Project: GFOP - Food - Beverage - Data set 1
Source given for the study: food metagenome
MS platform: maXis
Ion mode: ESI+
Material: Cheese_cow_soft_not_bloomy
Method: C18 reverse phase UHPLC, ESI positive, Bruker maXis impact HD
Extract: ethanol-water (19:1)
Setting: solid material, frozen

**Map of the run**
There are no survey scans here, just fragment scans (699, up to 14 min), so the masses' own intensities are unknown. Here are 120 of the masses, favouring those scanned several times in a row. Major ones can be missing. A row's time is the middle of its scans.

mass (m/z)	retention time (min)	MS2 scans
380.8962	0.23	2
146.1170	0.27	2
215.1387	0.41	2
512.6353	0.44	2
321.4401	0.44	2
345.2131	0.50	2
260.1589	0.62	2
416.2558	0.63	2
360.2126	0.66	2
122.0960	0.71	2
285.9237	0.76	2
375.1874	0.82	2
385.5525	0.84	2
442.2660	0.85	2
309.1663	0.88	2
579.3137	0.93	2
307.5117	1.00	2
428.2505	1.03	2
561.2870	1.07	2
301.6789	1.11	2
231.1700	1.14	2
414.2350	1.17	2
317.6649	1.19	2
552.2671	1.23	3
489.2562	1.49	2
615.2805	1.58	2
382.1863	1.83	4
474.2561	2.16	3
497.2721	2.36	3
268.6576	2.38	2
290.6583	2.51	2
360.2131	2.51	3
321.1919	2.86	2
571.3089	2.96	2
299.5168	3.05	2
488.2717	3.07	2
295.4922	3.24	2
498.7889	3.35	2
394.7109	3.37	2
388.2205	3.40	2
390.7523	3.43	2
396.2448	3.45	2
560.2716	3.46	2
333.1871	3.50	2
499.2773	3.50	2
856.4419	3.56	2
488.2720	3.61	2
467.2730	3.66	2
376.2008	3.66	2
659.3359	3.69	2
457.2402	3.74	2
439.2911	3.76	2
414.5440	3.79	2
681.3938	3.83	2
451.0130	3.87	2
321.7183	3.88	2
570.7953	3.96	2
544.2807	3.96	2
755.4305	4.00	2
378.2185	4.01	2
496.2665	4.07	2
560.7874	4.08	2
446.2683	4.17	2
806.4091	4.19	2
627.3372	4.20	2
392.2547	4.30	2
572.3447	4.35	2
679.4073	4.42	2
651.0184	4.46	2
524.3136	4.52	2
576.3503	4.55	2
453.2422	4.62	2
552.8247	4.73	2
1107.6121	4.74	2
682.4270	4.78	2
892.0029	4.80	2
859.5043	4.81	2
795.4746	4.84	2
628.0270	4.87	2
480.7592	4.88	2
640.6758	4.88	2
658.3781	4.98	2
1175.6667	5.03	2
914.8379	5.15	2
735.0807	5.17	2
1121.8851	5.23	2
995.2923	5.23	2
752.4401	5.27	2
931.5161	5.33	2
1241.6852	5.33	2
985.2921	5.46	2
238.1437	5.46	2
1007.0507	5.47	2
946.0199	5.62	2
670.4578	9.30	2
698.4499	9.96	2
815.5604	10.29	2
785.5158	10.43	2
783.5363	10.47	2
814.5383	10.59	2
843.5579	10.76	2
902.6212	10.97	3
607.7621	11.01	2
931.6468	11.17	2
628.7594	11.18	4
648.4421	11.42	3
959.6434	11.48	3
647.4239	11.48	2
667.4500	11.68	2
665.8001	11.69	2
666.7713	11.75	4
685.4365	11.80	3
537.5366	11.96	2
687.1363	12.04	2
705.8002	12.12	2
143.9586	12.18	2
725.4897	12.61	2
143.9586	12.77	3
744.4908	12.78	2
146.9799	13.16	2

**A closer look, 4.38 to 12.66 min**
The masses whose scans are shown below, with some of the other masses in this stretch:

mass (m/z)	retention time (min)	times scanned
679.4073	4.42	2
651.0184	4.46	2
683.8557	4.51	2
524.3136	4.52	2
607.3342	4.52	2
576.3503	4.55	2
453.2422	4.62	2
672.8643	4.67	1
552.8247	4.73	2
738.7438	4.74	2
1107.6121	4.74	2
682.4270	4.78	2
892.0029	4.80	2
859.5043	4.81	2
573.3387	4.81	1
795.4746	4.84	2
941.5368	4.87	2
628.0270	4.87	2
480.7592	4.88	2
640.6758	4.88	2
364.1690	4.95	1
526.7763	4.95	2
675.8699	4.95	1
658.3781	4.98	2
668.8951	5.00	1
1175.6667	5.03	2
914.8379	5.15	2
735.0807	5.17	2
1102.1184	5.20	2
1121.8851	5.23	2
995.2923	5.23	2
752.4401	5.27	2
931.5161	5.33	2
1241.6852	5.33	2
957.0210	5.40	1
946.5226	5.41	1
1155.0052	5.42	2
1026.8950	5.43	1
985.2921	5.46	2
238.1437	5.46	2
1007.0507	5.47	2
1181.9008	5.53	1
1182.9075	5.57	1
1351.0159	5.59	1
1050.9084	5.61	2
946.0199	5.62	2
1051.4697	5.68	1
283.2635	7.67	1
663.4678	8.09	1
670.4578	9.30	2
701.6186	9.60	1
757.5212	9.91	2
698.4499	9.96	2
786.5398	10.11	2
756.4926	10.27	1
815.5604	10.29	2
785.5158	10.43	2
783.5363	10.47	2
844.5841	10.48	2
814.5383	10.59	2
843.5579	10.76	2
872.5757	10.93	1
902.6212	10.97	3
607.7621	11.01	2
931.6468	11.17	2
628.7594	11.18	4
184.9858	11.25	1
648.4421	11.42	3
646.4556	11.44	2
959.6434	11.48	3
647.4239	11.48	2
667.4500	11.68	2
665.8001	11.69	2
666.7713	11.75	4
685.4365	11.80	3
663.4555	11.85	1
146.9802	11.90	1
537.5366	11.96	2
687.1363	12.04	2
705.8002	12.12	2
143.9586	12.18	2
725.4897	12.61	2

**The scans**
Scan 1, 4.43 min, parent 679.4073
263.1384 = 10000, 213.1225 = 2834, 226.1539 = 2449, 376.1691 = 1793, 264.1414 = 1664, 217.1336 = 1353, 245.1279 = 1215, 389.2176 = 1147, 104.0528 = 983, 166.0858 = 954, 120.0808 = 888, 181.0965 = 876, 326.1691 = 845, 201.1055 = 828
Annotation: Fragments with one fitting formula: 120.0808 C8H10N+. No formula scored well. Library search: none.

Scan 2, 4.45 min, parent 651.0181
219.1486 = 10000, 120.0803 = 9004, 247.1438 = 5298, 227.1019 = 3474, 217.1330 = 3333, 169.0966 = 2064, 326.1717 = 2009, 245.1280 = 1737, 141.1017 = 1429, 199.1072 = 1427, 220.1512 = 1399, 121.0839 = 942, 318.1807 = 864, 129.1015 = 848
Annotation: Fragments with one fitting formula: 120.0803 C8H10N+. Commonly read as 120.0803 (phenylalanine immonium), though other structures fit. No formula scored well. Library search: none.

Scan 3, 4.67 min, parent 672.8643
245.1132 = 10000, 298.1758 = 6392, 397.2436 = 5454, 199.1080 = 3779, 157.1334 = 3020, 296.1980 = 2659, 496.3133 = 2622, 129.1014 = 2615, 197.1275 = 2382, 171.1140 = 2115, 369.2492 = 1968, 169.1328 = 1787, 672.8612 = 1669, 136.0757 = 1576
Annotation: Fragments with one fitting formula: 157.1334 C8H17N2O+, 136.0757 C8H10NO+. Commonly read as 136.0757 (tyrosine immonium), though other structures fit. No formula scored well. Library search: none.

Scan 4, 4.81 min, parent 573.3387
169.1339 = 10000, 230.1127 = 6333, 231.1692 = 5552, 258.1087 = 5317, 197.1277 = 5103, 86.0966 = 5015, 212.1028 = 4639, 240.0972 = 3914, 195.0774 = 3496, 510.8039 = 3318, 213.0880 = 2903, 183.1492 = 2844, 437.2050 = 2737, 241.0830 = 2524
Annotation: Fragments with one fitting formula: 169.1339 C9H17N2O+, 86.0966 C5H12N+. Commonly read as 86.0966 (leucine or isoleucine immonium), though other structures fit. No formula scored well. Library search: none.

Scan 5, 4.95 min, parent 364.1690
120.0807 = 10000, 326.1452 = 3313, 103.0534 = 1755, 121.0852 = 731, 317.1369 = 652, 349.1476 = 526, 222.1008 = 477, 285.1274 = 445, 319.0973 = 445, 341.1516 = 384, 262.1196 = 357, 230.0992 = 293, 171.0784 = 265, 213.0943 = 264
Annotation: Fragments with one fitting formula: 120.0807 C8H10N+, 103.0534 C8H7+. Commonly read as 120.0807 (phenylalanine immonium), though other structures fit. No formula scored well. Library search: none.

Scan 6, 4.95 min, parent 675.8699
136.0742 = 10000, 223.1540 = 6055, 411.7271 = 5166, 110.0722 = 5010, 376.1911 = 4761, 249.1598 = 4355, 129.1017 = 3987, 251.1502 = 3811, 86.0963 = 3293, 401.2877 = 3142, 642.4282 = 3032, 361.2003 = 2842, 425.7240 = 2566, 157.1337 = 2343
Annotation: Fragments with one fitting formula: 157.1337 C8H17N2O+, 86.0963 C5H12N+. Commonly read as 86.0963 (leucine or isoleucine immonium), though other structures fit. No formula scored well. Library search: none.

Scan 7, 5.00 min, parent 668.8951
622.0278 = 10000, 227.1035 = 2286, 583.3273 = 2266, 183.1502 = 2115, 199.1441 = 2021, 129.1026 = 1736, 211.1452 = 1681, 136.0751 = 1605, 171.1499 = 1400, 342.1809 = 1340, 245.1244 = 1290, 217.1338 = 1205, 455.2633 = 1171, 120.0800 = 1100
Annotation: Fragments with one fitting formula: 129.1026 C6H13N2O+, 120.0800 C8H10N+. No formula scored well. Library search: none.

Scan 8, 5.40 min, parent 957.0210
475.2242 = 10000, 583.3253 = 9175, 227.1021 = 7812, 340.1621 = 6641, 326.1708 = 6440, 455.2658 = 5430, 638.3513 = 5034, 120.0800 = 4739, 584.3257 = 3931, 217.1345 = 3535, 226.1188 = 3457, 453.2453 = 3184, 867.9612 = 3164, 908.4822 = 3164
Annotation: Fragments with one fitting formula: 120.0800 C8H10N+. Commonly read as 120.0800 (phenylalanine immonium), though other structures fit. No formula scored well. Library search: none.

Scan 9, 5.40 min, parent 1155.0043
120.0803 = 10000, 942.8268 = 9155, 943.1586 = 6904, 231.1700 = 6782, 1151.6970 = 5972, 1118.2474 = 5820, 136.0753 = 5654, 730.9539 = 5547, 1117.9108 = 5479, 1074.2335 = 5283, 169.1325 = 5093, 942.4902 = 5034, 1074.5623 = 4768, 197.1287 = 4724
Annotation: Fragments with one fitting formula: 120.0803 C8H10N+. Commonly read as 120.0803 (phenylalanine immonium), though other structures fit. No formula scored well. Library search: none.

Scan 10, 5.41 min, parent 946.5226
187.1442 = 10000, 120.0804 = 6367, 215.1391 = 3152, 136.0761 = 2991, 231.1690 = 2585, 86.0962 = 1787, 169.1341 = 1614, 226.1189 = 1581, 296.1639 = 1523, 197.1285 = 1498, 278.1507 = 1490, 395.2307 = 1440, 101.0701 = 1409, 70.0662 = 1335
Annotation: Fragments with one fitting formula: 136.0761 C8H10NO+, 120.0804 C8H10N+, 101.0701 C4H9N2O+, 86.0962 C5H12N+. Commonly read as 136.0761 (tyrosine immonium), 120.0804 (phenylalanine immonium), 86.0962 (leucine or isoleucine immonium), though other structures fit. No formula scored well. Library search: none.

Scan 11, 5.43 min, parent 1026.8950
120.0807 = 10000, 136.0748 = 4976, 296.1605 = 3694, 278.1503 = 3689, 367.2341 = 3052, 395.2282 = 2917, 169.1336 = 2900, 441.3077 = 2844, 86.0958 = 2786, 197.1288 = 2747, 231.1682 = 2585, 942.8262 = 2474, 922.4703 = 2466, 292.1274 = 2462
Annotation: Fragments with one fitting formula: 169.1336 C9H17N2O+, 120.0807 C8H10N+, 86.0958 C5H12N+. Commonly read as 120.0807 (phenylalanine immonium), 86.0958 (leucine or isoleucine immonium), though other structures fit. No formula scored well. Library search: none.

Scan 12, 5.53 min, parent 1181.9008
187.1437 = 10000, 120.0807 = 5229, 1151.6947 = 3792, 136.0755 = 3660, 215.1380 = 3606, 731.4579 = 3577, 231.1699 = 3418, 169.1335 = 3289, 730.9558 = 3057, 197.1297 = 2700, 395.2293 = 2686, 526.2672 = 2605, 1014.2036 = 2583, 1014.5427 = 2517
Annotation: Fragments with one fitting formula: 169.1335 C9H17N2O+, 136.0755 C8H10NO+, 120.0807 C8H10N+. Commonly read as 136.0755 (tyrosine immonium), 120.0807 (phenylalanine immonium), though other structures fit. No formula scored well. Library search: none.

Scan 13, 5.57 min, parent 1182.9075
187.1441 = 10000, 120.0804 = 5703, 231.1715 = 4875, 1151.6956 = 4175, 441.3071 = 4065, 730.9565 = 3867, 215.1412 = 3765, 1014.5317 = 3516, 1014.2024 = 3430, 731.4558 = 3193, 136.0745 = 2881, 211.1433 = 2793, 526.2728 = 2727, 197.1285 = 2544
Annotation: Fragments with one fitting formula: 120.0804 C8H10N+. Commonly read as 120.0804 (phenylalanine immonium), though other structures fit. No formula scored well. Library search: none.

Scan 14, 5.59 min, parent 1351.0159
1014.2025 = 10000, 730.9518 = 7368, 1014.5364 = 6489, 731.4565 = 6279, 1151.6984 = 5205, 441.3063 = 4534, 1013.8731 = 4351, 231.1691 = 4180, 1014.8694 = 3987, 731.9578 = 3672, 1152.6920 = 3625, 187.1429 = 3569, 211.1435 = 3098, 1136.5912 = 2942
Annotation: No formula scored well. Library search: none.

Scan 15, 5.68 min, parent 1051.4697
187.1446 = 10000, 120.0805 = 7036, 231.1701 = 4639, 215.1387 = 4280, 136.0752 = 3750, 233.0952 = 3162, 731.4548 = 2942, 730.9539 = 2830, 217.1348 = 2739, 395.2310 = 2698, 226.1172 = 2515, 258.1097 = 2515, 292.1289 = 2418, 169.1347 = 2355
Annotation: Fragments with one fitting formula: 120.0805 C8H10N+. Commonly read as 120.0805 (phenylalanine immonium), though other structures fit. No formula scored well. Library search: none.

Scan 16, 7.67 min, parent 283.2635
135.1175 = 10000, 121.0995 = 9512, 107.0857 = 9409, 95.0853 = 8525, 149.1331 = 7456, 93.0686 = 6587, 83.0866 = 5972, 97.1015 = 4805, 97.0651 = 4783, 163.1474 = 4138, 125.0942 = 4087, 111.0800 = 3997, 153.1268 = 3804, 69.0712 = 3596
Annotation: Fragments with one fitting formula: 97.1015 C7H13+, 97.0651 C6H9O+, 95.0853 C7H11+. No formula scored well. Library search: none.

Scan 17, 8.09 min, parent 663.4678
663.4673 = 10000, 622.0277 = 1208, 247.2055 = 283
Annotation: Best ion formula, uncertain: C33H68NaO11+. Another ion of the same compound would help confirm this.

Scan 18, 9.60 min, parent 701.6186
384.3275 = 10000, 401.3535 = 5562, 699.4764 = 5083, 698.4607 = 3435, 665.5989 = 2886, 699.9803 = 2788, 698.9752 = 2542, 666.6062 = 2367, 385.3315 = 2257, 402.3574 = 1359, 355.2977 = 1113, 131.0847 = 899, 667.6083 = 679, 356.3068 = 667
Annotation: Best ion formula, uncertain: C44H81N2O4+.

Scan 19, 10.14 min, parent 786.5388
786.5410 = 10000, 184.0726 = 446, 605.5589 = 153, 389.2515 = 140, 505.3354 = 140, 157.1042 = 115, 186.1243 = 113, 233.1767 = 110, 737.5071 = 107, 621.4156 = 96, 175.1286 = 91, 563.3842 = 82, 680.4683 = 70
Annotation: Best ion formula, uncertain: C44H78NNaO7P+. Another ion of the same compound would help confirm this. Estimated probability 0.75.
Assigned peaks: 186.1243 = C11H17NNa+ | 233.1767 = C15H23NO+• | 605.5589 = C41H74NaO+ | 621.4156 = C35H60NO6P+• | 786.5410 = C44H78NNaO7P+ precursor

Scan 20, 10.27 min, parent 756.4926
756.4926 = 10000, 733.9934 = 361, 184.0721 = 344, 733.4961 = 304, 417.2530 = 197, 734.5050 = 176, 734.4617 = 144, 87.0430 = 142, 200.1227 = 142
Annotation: Best ion formula, uncertain: C44H71NO7P+. This scan alone may not settle the call.

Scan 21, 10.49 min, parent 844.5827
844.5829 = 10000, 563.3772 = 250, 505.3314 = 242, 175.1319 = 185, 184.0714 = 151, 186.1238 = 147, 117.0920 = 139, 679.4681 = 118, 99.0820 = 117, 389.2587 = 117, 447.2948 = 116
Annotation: Best ion formula, uncertain: C49H83NO8P+. This scan alone may not settle the call. Estimated probability 0.75.
Assigned peaks: 175.1319 = C9H19O3+ | 505.3314 = C33H45O4+ | 844.5829 = C49H83NO8P+ precursor

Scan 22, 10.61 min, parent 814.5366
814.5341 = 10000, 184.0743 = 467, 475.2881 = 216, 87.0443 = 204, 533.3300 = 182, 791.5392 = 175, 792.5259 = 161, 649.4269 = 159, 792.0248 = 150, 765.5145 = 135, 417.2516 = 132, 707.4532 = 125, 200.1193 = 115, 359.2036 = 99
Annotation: Best ion formula, uncertain: C47H77NO8P+. This scan alone may not settle the call.

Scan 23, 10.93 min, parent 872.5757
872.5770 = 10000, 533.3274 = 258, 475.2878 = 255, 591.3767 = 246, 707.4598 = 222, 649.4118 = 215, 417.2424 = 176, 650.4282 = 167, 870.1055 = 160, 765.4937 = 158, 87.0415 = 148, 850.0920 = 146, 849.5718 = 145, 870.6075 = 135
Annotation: Best ion formula, uncertain: C50H83NO9P+. This scan alone may not settle the call.

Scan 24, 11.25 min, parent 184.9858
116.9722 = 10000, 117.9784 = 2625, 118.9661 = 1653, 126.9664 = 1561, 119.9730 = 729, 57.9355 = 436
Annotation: Likely inorganic or metal-containing ion. Estimated probability 0.80.

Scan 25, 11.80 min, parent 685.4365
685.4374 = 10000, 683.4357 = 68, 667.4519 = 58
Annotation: Composition C42H63NaO4P+; not identified further. Another ion of the same compound would help confirm this.

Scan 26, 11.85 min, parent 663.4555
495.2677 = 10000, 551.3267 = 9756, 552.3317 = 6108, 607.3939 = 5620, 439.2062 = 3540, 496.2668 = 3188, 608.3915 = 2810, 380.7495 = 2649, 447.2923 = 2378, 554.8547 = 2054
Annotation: Composition C42H64O4P+; not identified further. This scan alone may not settle the call.

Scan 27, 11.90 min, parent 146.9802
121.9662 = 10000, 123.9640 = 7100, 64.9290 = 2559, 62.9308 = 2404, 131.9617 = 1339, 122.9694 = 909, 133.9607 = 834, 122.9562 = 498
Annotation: Likely inorganic or metal-containing ion. Estimated probability 0.80.

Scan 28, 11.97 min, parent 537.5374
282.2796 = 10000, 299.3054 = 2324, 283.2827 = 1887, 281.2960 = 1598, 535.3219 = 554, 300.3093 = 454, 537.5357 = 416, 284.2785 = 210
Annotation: Tentatively N-[2-(hexadecanoylamino)ethyl]hexadecanamide, CCCCCCCCCCCCCCCC(=O)NCCNC(=O)CCCCCCCCCCCCCCC or a related isomer (C34H68N2O2, [M+H]+). This scan alone may not settle the call. Estimated probability 0.59.
Assigned peaks: 282.2796 = C18H36NO+ | 299.3054 = C18H39N2O+ | 537.5357 = C34H69N2O2+ precursor

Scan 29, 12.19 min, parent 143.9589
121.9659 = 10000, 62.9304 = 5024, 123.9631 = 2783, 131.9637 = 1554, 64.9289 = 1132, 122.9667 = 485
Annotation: Likely inorganic or metal-containing ion. Estimated probability 0.80.

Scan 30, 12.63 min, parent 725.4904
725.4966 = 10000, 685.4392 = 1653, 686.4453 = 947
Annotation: Best ion formula, uncertain: C39H73NaO8P+. The selected precursor is its M+2 isotope peak.

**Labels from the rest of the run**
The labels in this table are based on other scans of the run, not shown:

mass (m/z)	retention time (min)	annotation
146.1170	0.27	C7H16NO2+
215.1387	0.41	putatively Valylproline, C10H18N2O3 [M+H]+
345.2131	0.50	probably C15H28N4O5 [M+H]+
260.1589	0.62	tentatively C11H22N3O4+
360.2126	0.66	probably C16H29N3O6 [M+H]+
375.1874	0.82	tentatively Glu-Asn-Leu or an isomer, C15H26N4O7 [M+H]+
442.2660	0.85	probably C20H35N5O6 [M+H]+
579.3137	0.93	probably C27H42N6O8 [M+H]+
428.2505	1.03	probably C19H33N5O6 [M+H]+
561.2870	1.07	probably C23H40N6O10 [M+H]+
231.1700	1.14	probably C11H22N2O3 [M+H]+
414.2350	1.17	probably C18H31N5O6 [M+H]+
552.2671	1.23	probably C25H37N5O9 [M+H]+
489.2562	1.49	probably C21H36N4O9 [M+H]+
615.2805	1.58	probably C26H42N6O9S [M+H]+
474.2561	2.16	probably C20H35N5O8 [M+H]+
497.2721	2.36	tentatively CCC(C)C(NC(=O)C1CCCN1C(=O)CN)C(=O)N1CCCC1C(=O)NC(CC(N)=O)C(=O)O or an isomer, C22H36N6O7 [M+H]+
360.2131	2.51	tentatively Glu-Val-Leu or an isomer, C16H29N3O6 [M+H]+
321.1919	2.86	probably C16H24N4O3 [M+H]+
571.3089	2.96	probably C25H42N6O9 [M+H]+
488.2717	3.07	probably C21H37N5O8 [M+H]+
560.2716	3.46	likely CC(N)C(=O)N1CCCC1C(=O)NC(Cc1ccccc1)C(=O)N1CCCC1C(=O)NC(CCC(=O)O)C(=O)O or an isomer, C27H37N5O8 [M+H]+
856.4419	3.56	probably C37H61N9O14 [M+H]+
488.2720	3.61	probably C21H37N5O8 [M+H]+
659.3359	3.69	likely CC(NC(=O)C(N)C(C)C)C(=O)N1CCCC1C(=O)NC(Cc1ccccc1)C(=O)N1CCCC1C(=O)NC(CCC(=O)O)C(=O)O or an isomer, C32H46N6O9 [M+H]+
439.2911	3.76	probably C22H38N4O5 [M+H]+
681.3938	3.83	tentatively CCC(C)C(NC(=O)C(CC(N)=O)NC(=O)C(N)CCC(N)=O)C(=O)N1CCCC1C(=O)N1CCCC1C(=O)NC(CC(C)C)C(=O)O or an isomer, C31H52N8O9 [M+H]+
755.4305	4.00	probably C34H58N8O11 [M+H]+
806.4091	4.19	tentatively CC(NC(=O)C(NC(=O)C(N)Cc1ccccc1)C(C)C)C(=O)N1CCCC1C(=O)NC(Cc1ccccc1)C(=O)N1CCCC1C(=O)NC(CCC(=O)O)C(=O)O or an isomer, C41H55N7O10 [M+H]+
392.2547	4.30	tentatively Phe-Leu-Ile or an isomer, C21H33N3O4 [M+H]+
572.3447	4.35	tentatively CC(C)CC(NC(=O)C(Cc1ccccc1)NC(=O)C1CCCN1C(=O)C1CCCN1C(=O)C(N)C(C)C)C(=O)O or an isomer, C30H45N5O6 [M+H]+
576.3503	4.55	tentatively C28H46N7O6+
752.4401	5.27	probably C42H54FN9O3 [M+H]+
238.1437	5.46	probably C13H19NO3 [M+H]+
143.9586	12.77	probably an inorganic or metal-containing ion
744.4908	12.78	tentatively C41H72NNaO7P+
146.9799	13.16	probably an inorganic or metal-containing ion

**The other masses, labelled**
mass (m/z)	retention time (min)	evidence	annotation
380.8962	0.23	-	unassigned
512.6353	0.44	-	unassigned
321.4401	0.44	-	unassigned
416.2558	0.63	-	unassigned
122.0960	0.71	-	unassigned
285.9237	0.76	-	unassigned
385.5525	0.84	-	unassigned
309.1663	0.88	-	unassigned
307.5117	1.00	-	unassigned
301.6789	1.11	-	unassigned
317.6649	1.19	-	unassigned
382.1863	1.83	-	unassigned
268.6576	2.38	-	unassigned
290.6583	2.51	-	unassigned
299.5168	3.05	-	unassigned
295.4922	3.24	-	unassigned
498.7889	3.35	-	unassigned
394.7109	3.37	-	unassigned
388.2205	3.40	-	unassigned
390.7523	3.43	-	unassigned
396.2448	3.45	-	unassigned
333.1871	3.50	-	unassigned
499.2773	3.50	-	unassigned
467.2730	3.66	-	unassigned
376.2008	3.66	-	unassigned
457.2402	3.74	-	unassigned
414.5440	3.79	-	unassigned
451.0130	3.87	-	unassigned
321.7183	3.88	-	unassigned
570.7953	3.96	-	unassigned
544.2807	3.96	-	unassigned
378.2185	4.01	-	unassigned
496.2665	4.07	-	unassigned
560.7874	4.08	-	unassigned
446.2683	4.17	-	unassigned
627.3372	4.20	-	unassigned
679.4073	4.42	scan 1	unassigned
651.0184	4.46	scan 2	unassigned
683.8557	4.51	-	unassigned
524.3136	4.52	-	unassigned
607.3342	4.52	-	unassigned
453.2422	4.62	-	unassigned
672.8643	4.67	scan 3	unassigned
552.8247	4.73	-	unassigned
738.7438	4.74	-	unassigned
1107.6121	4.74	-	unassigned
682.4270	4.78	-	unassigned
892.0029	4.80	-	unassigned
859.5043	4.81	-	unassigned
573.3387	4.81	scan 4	unassigned
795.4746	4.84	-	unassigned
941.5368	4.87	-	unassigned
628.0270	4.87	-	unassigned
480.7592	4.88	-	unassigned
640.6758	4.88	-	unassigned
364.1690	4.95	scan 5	unassigned
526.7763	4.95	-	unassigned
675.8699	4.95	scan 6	unassigned
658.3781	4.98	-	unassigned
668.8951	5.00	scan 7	unassigned
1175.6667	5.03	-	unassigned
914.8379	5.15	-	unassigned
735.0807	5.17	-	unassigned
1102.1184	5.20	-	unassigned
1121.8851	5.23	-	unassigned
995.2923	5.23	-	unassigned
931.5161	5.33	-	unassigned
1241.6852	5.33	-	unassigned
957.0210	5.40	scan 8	unassigned
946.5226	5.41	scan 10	unassigned
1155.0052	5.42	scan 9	unassigned
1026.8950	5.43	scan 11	unassigned
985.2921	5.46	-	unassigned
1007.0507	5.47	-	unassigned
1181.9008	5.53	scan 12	unassigned
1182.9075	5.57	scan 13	unassigned
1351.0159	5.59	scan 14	unassigned
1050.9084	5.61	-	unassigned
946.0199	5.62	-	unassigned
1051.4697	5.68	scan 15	unassigned
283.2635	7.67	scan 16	unassigned
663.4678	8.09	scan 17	tentatively C33H68NaO11+
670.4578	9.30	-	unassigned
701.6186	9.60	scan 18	tentatively C44H81N2O4+
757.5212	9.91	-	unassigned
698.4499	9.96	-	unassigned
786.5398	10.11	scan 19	tentatively C44H78NNaO7P+
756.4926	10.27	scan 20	tentatively C44H71NO7P+
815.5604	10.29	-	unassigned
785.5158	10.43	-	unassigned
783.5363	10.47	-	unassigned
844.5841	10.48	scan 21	tentatively C49H83NO8P+
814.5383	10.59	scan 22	tentatively C47H77NO8P+
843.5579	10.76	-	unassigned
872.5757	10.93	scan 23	tentatively C50H83NO9P+
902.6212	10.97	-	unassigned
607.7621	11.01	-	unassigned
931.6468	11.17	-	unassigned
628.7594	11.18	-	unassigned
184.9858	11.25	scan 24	probably an inorganic or metal-containing ion
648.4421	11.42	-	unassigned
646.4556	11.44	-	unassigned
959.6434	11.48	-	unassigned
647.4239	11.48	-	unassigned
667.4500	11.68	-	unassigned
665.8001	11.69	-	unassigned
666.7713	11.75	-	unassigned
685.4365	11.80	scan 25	probably C42H63NaO4P+
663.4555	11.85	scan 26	probably C42H64O4P+
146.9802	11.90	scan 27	probably an inorganic or metal-containing ion
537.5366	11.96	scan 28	tentatively N-[2-(hexadecanoylamino)ethyl]hexadecanamide or an isomer, C34H68N2O2 [M+H]+, usually a lab contaminant
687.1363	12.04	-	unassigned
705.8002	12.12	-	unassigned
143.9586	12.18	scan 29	probably an inorganic or metal-containing ion
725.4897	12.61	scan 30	perhaps an isotope peak of C39H73NaO8P+